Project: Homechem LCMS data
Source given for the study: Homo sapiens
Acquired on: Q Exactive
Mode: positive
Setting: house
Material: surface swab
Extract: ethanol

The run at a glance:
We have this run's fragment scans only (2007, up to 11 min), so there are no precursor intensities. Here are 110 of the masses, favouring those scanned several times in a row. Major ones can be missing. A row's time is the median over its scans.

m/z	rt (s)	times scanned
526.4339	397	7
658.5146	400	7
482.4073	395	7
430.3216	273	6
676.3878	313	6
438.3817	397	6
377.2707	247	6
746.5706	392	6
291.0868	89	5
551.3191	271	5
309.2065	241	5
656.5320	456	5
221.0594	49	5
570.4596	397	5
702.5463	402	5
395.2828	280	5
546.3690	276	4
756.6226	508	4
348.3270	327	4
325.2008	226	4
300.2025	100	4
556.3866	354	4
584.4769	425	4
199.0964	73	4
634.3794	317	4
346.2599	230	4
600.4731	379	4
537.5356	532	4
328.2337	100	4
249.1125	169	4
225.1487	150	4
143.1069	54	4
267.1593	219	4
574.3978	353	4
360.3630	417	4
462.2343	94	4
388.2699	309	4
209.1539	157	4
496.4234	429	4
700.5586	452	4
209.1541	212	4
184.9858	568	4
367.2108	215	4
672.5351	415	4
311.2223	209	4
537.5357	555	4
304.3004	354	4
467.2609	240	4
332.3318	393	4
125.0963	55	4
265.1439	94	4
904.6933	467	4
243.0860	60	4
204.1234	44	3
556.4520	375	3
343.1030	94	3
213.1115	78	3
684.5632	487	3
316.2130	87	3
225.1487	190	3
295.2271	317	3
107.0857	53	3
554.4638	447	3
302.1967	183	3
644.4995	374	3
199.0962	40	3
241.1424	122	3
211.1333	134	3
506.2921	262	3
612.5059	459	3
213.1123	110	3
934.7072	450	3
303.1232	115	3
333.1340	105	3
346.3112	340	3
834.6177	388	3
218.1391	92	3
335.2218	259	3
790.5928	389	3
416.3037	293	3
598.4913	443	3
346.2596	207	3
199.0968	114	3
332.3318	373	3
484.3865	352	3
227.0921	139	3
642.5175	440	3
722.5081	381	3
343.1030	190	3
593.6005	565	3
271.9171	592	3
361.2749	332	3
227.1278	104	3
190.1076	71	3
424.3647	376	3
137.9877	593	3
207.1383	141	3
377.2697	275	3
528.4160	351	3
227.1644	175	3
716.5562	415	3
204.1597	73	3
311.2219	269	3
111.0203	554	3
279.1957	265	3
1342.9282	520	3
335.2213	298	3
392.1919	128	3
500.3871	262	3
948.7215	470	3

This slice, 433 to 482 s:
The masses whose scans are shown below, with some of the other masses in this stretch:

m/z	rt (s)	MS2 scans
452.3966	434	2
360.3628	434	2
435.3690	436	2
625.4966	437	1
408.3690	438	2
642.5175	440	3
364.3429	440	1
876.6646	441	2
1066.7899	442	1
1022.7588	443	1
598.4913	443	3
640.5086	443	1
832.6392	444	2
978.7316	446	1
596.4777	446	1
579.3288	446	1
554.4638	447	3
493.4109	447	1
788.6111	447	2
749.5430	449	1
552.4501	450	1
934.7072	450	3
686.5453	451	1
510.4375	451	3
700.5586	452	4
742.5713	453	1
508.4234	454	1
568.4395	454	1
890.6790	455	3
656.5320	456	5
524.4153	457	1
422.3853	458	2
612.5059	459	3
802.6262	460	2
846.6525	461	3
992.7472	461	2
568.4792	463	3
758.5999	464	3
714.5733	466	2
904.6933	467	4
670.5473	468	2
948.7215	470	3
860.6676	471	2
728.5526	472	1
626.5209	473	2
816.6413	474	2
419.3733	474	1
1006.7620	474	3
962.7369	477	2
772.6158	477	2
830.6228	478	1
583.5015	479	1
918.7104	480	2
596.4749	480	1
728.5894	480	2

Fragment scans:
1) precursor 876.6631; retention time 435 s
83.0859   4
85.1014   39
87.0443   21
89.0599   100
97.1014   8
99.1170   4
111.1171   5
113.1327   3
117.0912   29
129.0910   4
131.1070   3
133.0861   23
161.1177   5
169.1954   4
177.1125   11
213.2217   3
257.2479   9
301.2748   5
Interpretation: [M+NH4]+ of C44H90O15; a weak lead is CCCCCCCCCCCCCCCCOCCOCCOCCOCCOCCOCCOCCOCCOCCOCCOCCOCCOCCOCCO or something close to it. (p = 0.52).
Assigned peaks: 301.2748 = C18H37O3+; 257.2479 = C16H33O2+; 177.1125 = C8H17O4+; 161.1177 = C8H17O3+; 133.0861 = C6H13O3+; 117.0912 = C6H13O2+; 111.1171 = C8H15+; 99.1170 = C7H15+; 97.1014 = C7H13+; 89.0599 = C4H9O2+; 87.0443 = C4H7O2+; 85.1014 = C6H13+
Possible structures for C44H90O15 [M+NH4]+ (probability): CCCCCCCCCCCCCCCCOCCOCCOCCOCCOCCOCCOCCOCCOCCOCCOCCOCCOCCOCCO (43%); something else (57%)

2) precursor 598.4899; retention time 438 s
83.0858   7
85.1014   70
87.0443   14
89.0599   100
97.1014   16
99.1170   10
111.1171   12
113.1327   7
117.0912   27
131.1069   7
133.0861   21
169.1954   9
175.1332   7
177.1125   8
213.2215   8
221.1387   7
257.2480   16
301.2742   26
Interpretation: Ion C31H68NO9+, likely [M+NH4]+ of C31H64O9; structure open. (p = 1.00).
Assigned peaks: 301.2742 = C18H37O3+; 257.2480 = C16H33O2+; 213.2215 = C14H29O+; 175.1332 = C9H19O3+; 169.1954 = C12H25+; 131.1069 = C7H15O2+; 117.0912 = C6H13O2+; 113.1327 = C8H17+; 111.1171 = C8H15+; 99.1170 = C7H15+; 97.1014 = C7H13+; 87.0443 = C4H7O2+; 85.1014 = C6H13+; 83.0858 = C6H11+
Possible structures for C31H64O9 [M+NH4]+ (probability): CCCCCCCCCCCCOCCOCCOCCOCCOCCOCCOCCOCCOC(C)C (9%); CCCCCCCCCCCCOCC(C)OCC(C)OCC(C)OCCOCCOCCOCCOCCO (4%); something else (87%)

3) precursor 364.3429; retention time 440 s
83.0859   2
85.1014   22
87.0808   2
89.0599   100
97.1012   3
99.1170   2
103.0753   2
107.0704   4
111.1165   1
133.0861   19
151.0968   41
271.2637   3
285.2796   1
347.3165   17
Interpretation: [M+NH4]+ of C20H42O4; a weak lead is 2-[2-(2-tetradecoxyethoxy)ethoxy]ethanol, CCCCCCCCCCCCCCOCCOCCOCCO or something close to it. (p = 0.61). Likely class: Organooxygen compounds.
Assigned peaks: 347.3165 = C20H43O4+ (loss of NH3); 151.0968 = C6H15O4+; 85.1014 = C6H13+

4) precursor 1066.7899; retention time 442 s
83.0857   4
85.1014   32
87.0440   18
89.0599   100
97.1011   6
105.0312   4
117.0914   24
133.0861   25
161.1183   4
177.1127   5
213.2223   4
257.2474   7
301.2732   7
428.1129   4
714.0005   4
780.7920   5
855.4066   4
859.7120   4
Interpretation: Ion formula probably C53H112NO19+. (p = 0.59).
Assigned peaks: 301.2732 = C18H37O3+; 257.2474 = C16H33O2+; 177.1127 = C8H17O4+; 161.1183 = C8H17O3+; 133.0861 = C6H13O3+; 117.0914 = C6H13O2+; 97.1011 = C7H13+; 89.0599 = C4H9O2+; 87.0440 = C4H7O2+; 85.1014 = C6H13+

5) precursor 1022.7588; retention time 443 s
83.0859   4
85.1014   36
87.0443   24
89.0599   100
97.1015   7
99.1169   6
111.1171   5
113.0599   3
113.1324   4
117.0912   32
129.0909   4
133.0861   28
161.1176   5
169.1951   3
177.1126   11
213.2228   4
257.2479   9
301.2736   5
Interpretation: Ion C51H108NO18+, likely [M+NH4]+ of C51H104O18; structure open. (p = 0.76).
Assigned peaks: 301.2736 = C18H37O3+; 257.2479 = C16H33O2+; 177.1126 = C8H17O4+; 161.1176 = C8H17O3+; 133.0861 = C6H13O3+; 129.0909 = C7H13O2+; 117.0912 = C6H13O2+; 111.1171 = C8H15+; 99.1169 = C7H15+; 97.1015 = C7H13+; 89.0599 = C4H9O2+; 87.0443 = C4H7O2+; 85.1014 = C6H13+; 83.0859 = C6H11+

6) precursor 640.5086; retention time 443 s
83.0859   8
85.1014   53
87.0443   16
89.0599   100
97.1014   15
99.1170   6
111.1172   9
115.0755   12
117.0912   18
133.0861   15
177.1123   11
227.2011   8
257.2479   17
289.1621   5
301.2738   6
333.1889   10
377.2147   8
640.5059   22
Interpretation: Small ions: 133.0861 C6H13O3+, 117.0912 C6H13O2+, 115.0755 C6H11O2+, 111.1172 C8H15+, 99.1170 C7H15+, 97.1014 C7H13+, 89.0599 C4H9O2+, 87.0443 C4H7O2+, 85.1014 C6H13+, 83.0859 C6H11+. Formula: undetermined. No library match.

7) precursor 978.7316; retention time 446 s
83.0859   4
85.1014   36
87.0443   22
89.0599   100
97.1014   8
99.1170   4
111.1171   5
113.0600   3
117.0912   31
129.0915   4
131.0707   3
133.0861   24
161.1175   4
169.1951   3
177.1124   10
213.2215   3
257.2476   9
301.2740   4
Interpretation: Ion C49H104NO17+, likely [M+NH4]+ of C49H100O17; structure open. (p = 0.82).
Assigned peaks: 257.2476 = C16H33O2+; 177.1124 = C8H17O4+; 161.1175 = C8H17O3+; 133.0861 = C6H13O3+; 129.0915 = C7H13O2+; 117.0912 = C6H13O2+; 111.1171 = C8H15+; 99.1170 = C7H15+; 97.1014 = C7H13+; 89.0599 = C4H9O2+; 87.0443 = C4H7O2+; 85.1014 = C6H13+; 83.0859 = C6H11+

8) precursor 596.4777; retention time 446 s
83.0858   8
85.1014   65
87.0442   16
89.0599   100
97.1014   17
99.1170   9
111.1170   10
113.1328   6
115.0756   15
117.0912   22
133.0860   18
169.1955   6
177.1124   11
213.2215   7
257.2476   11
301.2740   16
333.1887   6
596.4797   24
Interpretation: Small ions: 169.1955 C12H25+, 133.0860 C6H13O3+, 117.0912 C6H13O2+, 115.0756 C6H11O2+, 113.1328 C8H17+, 111.1170 C8H15+, 99.1170 C7H15+, 97.1014 C7H13+, 89.0599 C4H9O2+, 87.0442 C4H7O2+, 85.1014 C6H13+, 83.0858 C6H11+. Formula: undetermined. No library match.

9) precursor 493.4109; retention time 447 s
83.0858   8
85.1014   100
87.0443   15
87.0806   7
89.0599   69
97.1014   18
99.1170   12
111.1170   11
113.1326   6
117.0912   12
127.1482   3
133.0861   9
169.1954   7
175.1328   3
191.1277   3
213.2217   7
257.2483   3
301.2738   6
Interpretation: [M+H]+ of C27H56O7; a weak lead is CCCCCCCCCCCCCCCOCCOCCOCCOCCOCCOCCO or something close to it. (p = 0.51).
Assigned peaks: 301.2738 = C18H37O3+ (loss of C9H20O4); 213.2217 = C14H29O+; 169.1954 = C12H25+; 117.0912 = C6H13O2+; 113.1326 = C8H17+; 111.1170 = C8H15+; 99.1170 = C7H15+; 97.1014 = C7H13+; 87.0806 = C5H11O+; 87.0443 = C4H7O2+; 85.1014 = C6H13+; 83.0858 = C6H11+

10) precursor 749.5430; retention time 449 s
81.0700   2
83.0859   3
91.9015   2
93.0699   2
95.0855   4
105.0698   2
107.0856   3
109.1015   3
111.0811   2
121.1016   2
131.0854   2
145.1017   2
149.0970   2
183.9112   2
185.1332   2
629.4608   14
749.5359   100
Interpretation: Small ions: 145.1017 C11H13+, 131.0854 C10H11+, 121.1016 C9H13+, 111.0811 C7H11O+, 109.1015 C8H13+, 107.0856 C8H11+, 105.0698 C8H9+, 95.0855 C7H11+, 93.0699 C7H9+, 83.0859 C6H11+, 81.0700 C6H9+. Formula: undetermined. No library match.

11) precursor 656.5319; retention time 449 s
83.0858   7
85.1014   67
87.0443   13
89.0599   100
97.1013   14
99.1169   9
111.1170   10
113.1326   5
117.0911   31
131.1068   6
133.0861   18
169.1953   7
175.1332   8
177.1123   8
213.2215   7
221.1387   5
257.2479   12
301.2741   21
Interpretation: [M+NH4]+ of C34H70O10; a weak lead is CCCCCCCCCCCCCCCCOCCOCCOCCOCCOCCOCCOCCOCCOCCO or something close to it. (p = 0.52).
Assigned peaks: 301.2741 = C18H37O3+; 257.2479 = C16H33O2+; 213.2215 = C14H29O+; 175.1332 = C9H19O3+; 169.1953 = C12H25+; 131.1068 = C7H15O2+; 117.0911 = C6H13O2+; 113.1326 = C8H17+; 111.1170 = C8H15+; 99.1169 = C7H15+; 97.1013 = C7H13+; 87.0443 = C4H7O2+; 85.1014 = C6H13+; 83.0858 = C6H11+

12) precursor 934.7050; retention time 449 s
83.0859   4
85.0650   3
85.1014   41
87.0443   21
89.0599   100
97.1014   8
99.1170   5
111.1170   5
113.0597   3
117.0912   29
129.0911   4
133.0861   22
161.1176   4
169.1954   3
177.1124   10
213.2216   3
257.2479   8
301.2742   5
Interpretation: Ion C47H100NO16+, likely [M+NH4]+ of C47H96O16; structure open. (p = 0.81).
Assigned peaks: 301.2742 = C18H37O3+; 257.2479 = C16H33O2+; 177.1124 = C8H17O4+; 161.1176 = C8H17O3+; 133.0861 = C6H13O3+; 117.0912 = C6H13O2+; 111.1170 = C8H15+; 99.1170 = C7H15+; 97.1014 = C7H13+; 89.0599 = C4H9O2+; 87.0443 = C4H7O2+; 85.1014 = C6H13+

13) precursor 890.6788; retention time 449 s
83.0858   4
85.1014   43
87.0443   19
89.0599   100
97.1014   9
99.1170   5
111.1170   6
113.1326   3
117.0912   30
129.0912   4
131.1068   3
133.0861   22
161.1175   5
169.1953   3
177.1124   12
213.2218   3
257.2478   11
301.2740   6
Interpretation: [M+NH4]+ of C45H92O15; a weak lead is CCCCCCCCCCCCCCCCCOCCOCCOCCOCCOCCOCCOCCOCCOCCOCCOCCOCCOCCOCCO or something close to it. (p = 0.52).
Assigned peaks: 301.2740 = C18H37O3+; 257.2478 = C16H33O2+; 177.1124 = C8H17O4+; 161.1175 = C8H17O3+; 133.0861 = C6H13O3+; 117.0912 = C6H13O2+; 111.1170 = C8H15+; 99.1170 = C7H15+; 97.1014 = C7H13+; 89.0599 = C4H9O2+; 87.0443 = C4H7O2+; 85.1014 = C6H13+; 83.0858 = C6H11+

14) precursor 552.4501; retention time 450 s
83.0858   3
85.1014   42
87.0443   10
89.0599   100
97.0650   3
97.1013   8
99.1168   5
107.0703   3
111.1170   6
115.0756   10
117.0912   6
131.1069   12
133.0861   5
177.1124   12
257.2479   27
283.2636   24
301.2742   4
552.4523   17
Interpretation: [M+NH4]+ of C29H58O8; a weak lead is C=CCOCCOCCOCCOCCOCCOCCOCCOCCCCCCCCCCCC or something close to it. (p = 0.51).
Assigned peaks: 552.4523 = precursor; 301.2742 = C18H37O3+; 283.2636 = C18H35O2+; 257.2479 = C16H33O2+; 131.1069 = C7H15O2+; 117.0912 = C6H13O2+; 115.0756 = C6H11O2+; 111.1170 = C8H15+; 99.1168 = C7H15+; 97.1013 = C7H13+; 87.0443 = C4H7O2+; 85.1014 = C6H13+
Possible structures for C29H58O8 [M+NH4]+ (probability): C=CCOCCOCCOCCOCCOCCOCCOCCOCCCCCCCCCCCC (44%); something else (56%)

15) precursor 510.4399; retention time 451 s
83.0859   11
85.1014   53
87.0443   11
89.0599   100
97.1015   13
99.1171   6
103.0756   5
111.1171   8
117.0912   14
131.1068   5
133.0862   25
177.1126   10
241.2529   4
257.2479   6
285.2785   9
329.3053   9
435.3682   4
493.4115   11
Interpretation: Elutes with scan 9, and together they fit one molecule, C27H56O7, as [M+H]+ there and [M+NH4]+ here. [M+NH4]+ of C27H56O7; a weak lead is CCCCCCCCCCCCCCCOCCOCCOCCOCCOCCOCCO or something close to it. (p = 0.52). Likely class: Organooxygen compounds.
Assigned peaks: 493.4115 = C27H57O7+ (loss of NH3); 435.3682 = C24H51O6+ (loss of C3H9NO); 257.2479 = C16H33O2+; 241.2529 = C16H33O+; 131.1068 = C7H15O2+; 117.0912 = C6H13O2+; 111.1171 = C8H15+; 103.0756 = C5H11O2+; 99.1171 = C7H15+; 97.1015 = C7H13+; 87.0443 = C4H7O2+; 85.1014 = C6H13+; 83.0859 = C6H11+

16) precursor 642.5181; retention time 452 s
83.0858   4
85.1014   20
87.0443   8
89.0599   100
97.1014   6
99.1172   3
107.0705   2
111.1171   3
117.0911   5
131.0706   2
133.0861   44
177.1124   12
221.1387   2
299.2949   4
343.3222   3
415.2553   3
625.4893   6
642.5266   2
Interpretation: [M+NH4]+ of C33H68O10; a weak lead is CCCCCCCCCCCCCCCOCCOCCOCCOCCOCCOCCOCCOCCOCCO or something close to it. (p = 0.51).
Assigned peaks: 625.4893 = C33H69O10+ (loss of NH3); 299.2949 = C19H39O2+; 177.1124 = C8H17O4+; 133.0861 = C6H13O3+; 117.0911 = C6H13O2+; 97.1014 = C7H13+; 89.0599 = C4H9O2+; 87.0443 = C4H7O2+; 85.1014 = C6H13+; 83.0858 = C6H11+

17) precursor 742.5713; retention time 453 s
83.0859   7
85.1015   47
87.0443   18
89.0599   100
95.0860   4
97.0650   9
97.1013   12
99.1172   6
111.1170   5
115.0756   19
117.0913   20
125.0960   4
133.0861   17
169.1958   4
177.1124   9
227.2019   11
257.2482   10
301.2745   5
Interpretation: Ion formula probably C38H80NO12+. (p = 0.59).
Assigned peaks: 301.2745 = C18H37O3+; 257.2482 = C16H33O2+; 227.2019 = C14H27O2+; 177.1124 = C8H17O4+; 169.1958 = C12H25+; 133.0861 = C6H13O3+; 125.0960 = C8H13O+; 117.0913 = C6H13O2+; 115.0756 = C6H11O2+; 111.1170 = C8H15+; 99.1172 = C7H15+; 97.1013 = C7H13+; 97.0650 = C6H9O+; 95.0860 = C7H11+; 89.0599 = C4H9O2+; 87.0443 = C4H7O2+; 85.1015 = C6H13+; 83.0859 = C6H11+

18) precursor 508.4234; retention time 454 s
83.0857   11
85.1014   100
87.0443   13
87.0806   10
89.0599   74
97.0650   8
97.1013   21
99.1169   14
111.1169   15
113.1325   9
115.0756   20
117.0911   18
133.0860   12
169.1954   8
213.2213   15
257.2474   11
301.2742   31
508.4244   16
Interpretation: Small ions: 169.1954 C12H25+, 133.0860 C6H13O3+, 117.0911 C6H13O2+, 115.0756 C6H11O2+, 113.1325 C8H17+, 111.1169 C8H15+, 99.1169 C7H15+, 97.1013 C7H13+, 97.0650 C6H9O+, 89.0599 C4H9O2+, 87.0806 C5H11O+, 87.0443 C4H7O2+, 85.1014 C6H13+, 83.0857 C6H11+. Candidate ion formulas, none certain: C27H58NO7+ 0.34. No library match.

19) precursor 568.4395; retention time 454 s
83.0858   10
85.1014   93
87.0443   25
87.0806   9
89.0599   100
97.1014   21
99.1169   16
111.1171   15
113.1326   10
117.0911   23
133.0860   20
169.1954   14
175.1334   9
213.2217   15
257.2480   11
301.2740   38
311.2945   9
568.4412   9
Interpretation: Small ions: 169.1954 C12H25+, 133.0860 C6H13O3+, 117.0911 C6H13O2+, 113.1326 C8H17+, 111.1171 C8H15+, 99.1169 C7H15+, 97.1014 C7H13+, 89.0599 C4H9O2+, 87.0806 C5H11O+, 87.0443 C4H7O2+, 85.1014 C6H13+, 83.0858 C6H11+. Formula: undetermined. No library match.

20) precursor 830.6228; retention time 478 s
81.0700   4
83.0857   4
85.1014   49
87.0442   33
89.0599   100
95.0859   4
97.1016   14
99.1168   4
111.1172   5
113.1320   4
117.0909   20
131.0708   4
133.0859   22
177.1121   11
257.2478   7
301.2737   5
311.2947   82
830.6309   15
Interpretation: Ion C42H88NO14+, likely [M+NH4]+ of C42H84O14; structure open. (p = 0.80).
Assigned peaks: 830.6309 = precursor; 311.2947 = C20H39O2+; 301.2737 = C18H37O3+; 257.2478 = C16H33O2+; 177.1121 = C8H17O4+; 133.0859 = C6H13O3+; 131.0708 = C6H11O3+; 117.0909 = C6H13O2+; 111.1172 = C8H15+; 99.1168 = C7H15+; 97.1016 = C7H13+; 95.0859 = C7H11+; 89.0599 = C4H9O2+; 87.0442 = C4H7O2+; 85.1014 = C6H13+; 83.0857 = C6H11+
Possible structures for C42H84O14 [M+NH4]+ (probability): CCCCCCCCCCCCCCCCCC(=O)OCCOCCOCCOCCOCCOCCOCCOCCOCCOCCOCCOCCO (49%); CCCCCCCCCCCCOCCOCCOCCOCCOCCOCCOCCOCCOCCOCCOCCOCCOC(=O)CCCCC (4%); CCCCCCCCCCCCCCCCOCCOCCOCCOCCOCCOCCOCCOCCOCCOCCOCCOCCC(=O)OC (4%); something else (43%)

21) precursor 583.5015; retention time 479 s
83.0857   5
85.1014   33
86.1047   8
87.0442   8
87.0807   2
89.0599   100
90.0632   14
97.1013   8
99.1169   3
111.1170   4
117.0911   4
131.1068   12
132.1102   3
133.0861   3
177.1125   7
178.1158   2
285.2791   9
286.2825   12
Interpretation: Small ions: 131.1068 C7H15O2+, 97.1013 C7H13+, 89.0599 C4H9O2+, 87.0442 C4H7O2+, 85.1014 C6H13+, 83.0857 C6H11+. Formula: undetermined. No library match.

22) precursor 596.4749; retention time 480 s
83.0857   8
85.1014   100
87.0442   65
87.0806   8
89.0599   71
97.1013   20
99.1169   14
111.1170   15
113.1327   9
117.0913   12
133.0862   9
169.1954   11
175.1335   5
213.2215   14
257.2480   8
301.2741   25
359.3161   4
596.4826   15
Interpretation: [M+NH4]+ of C31H62O9; a weak lead is C=CCOCCOCCOCCOCCOCCOCCOCCOCCOCCCCCCCCCCCC or something close to it. (p = 0.51).
Assigned peaks: 359.3161 = C21H43O4+; 301.2741 = C18H37O3+; 257.2480 = C16H33O2+; 213.2215 = C14H29O+; 175.1335 = C9H19O3+; 169.1954 = C12H25+; 117.0913 = C6H13O2+; 113.1327 = C8H17+; 111.1170 = C8H15+; 99.1169 = C7H15+; 97.1013 = C7H13+; 87.0806 = C5H11O+; 87.0442 = C4H7O2+; 85.1014 = C6H13+; 83.0857 = C6H11+
Possible structures for C31H62O9 [M+NH4]+ (probability): C=CCOCCOCCOCCOCCOCCOCCOCCOCCOCCCCCCCCCCCC (30%); CCCCCCCCCCCCOCCOCCOCCOCCOCCOCCOCCOC1CCCCO1 (3%); something else (67%)

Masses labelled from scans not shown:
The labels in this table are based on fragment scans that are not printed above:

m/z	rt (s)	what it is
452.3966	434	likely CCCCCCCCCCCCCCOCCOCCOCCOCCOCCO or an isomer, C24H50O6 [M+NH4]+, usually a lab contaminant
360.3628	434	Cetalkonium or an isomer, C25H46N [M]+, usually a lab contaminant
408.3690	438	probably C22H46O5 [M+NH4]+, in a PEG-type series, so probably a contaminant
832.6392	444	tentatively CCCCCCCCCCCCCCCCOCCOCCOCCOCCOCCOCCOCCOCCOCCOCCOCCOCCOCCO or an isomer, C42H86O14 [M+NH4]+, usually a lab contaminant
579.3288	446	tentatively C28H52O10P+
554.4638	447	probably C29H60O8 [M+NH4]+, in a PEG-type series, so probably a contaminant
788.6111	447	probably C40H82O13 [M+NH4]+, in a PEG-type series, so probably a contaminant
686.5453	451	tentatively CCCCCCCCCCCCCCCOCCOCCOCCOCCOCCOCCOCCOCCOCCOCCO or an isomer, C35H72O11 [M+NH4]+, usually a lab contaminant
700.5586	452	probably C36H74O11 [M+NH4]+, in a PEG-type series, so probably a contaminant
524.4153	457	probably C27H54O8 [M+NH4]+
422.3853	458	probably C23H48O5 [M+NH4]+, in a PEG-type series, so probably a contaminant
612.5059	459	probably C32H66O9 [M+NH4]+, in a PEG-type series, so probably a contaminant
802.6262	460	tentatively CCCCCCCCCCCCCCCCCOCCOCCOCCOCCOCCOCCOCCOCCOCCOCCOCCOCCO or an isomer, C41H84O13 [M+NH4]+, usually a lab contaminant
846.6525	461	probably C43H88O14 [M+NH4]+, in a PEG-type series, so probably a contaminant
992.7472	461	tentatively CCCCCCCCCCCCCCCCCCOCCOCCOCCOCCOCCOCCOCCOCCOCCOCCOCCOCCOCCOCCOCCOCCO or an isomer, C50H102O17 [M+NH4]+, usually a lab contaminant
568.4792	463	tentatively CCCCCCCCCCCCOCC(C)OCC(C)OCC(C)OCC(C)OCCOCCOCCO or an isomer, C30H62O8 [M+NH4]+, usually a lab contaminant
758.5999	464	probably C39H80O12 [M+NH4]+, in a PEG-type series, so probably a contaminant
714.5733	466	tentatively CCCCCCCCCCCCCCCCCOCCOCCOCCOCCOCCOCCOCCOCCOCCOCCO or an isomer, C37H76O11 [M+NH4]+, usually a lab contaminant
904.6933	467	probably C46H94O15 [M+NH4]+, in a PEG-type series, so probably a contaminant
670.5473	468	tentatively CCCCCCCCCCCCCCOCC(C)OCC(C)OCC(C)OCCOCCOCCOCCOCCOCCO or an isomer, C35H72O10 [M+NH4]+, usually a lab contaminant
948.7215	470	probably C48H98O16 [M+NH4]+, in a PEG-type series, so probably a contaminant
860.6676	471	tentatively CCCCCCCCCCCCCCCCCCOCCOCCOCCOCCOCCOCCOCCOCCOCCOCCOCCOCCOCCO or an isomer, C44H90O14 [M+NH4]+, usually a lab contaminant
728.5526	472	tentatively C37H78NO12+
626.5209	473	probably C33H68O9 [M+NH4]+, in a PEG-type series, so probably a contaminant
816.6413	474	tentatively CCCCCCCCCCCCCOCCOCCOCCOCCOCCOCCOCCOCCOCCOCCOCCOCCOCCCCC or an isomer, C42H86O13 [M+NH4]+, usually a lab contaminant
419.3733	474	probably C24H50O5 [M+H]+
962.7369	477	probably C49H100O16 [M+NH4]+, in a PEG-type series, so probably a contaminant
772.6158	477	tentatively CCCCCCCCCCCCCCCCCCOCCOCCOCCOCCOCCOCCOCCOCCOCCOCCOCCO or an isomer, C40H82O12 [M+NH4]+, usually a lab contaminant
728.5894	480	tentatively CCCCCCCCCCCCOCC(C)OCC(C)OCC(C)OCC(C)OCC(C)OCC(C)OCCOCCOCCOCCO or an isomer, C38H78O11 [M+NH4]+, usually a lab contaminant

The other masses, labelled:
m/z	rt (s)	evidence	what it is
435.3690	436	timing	probably [M+H]+ of the molecule that gives 452.3966 (likely CCCCCCCCCCCCCCOCCOCCOCCOCCOCCO or an isomer), usually a lab contaminant
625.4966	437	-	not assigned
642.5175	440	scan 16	tentatively CCCCCCCCCCCCCCCOCCOCCOCCOCCOCCOCCOCCOCCOCCO or an isomer, C33H68O10 [M+NH4]+, usually a lab contaminant
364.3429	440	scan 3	tentatively 2-[2-(2-tetradecoxyethoxy)ethoxy]ethanol or an isomer, C20H42O4 [M+NH4]+, usually a lab contaminant
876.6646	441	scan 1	tentatively CCCCCCCCCCCCCCCCOCCOCCOCCOCCOCCOCCOCCOCCOCCOCCOCCOCCOCCOCCO or an isomer, C44H90O15 [M+NH4]+, usually a lab contaminant
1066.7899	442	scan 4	tentatively C53H112NO19+
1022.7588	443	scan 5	probably C51H104O18 [M+NH4]+, in a PEG-type series, so probably a contaminant
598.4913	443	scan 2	probably C31H64O9 [M+NH4]+, in a PEG-type series, so probably a contaminant
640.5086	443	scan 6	not assigned
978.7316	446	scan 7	probably C49H100O17 [M+NH4]+, in a PEG-type series, so probably a contaminant
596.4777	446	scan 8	not assigned
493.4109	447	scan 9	tentatively CCCCCCCCCCCCCCCOCCOCCOCCOCCOCCOCCO or an isomer, C27H56O7 [M+H]+, usually a lab contaminant
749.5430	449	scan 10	not assigned
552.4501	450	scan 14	tentatively C=CCOCCOCCOCCOCCOCCOCCOCCOCCCCCCCCCCCC or an isomer, C29H58O8 [M+NH4]+, usually a lab contaminant
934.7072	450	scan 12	probably C47H96O16 [M+NH4]+, in a PEG-type series, so probably a contaminant
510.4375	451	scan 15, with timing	probably [M+NH4]+ of the molecule that gives 493.4109 (tentatively CCCCCCCCCCCCCCCOCCOCCOCCOCCOCCOCCO or an isomer), usually a lab contaminant
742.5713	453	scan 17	tentatively C38H80NO12+
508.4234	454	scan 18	not assigned
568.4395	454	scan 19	not assigned
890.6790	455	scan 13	tentatively CCCCCCCCCCCCCCCCCOCCOCCOCCOCCOCCOCCOCCOCCOCCOCCOCCOCCOCCOCCO or an isomer, C45H92O15 [M+NH4]+, usually a lab contaminant
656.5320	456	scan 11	tentatively CCCCCCCCCCCCCCCCOCCOCCOCCOCCOCCOCCOCCOCCOCCO or an isomer, C34H70O10 [M+NH4]+, usually a lab contaminant
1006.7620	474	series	probably a PEG-type polymer or detergent, one of a series 44.026 Da apart in neutral mass
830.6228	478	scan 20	probably C42H84O14 [M+NH4]+
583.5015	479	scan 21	not assigned
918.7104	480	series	probably a PEG-type polymer or detergent, one of a series 44.026 Da apart in neutral mass
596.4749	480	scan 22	tentatively C=CCOCCOCCOCCOCCOCCOCCOCCOCCOCCCCCCCCCCCC or an isomer, C31H62O9 [M+NH4]+, usually a lab contaminant

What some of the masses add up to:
- At 434 s, 2 masses probably come from one molecule, likely CCCCCCCCCCCCCCOCCOCCOCCOCCOCCO or an isomer (C24H50O6), usually a lab contaminant: 452.3966 [M+NH4]+ and 435.3690 [M+H]+.
- At 447 s, 2 masses probably come from one molecule, tentatively CCCCCCCCCCCCCCCOCCOCCOCCOCCOCCOCCO or an isomer (C27H56O7), usually a lab contaminant: 493.4109 [M+H]+ and 510.4375 [M+NH4]+.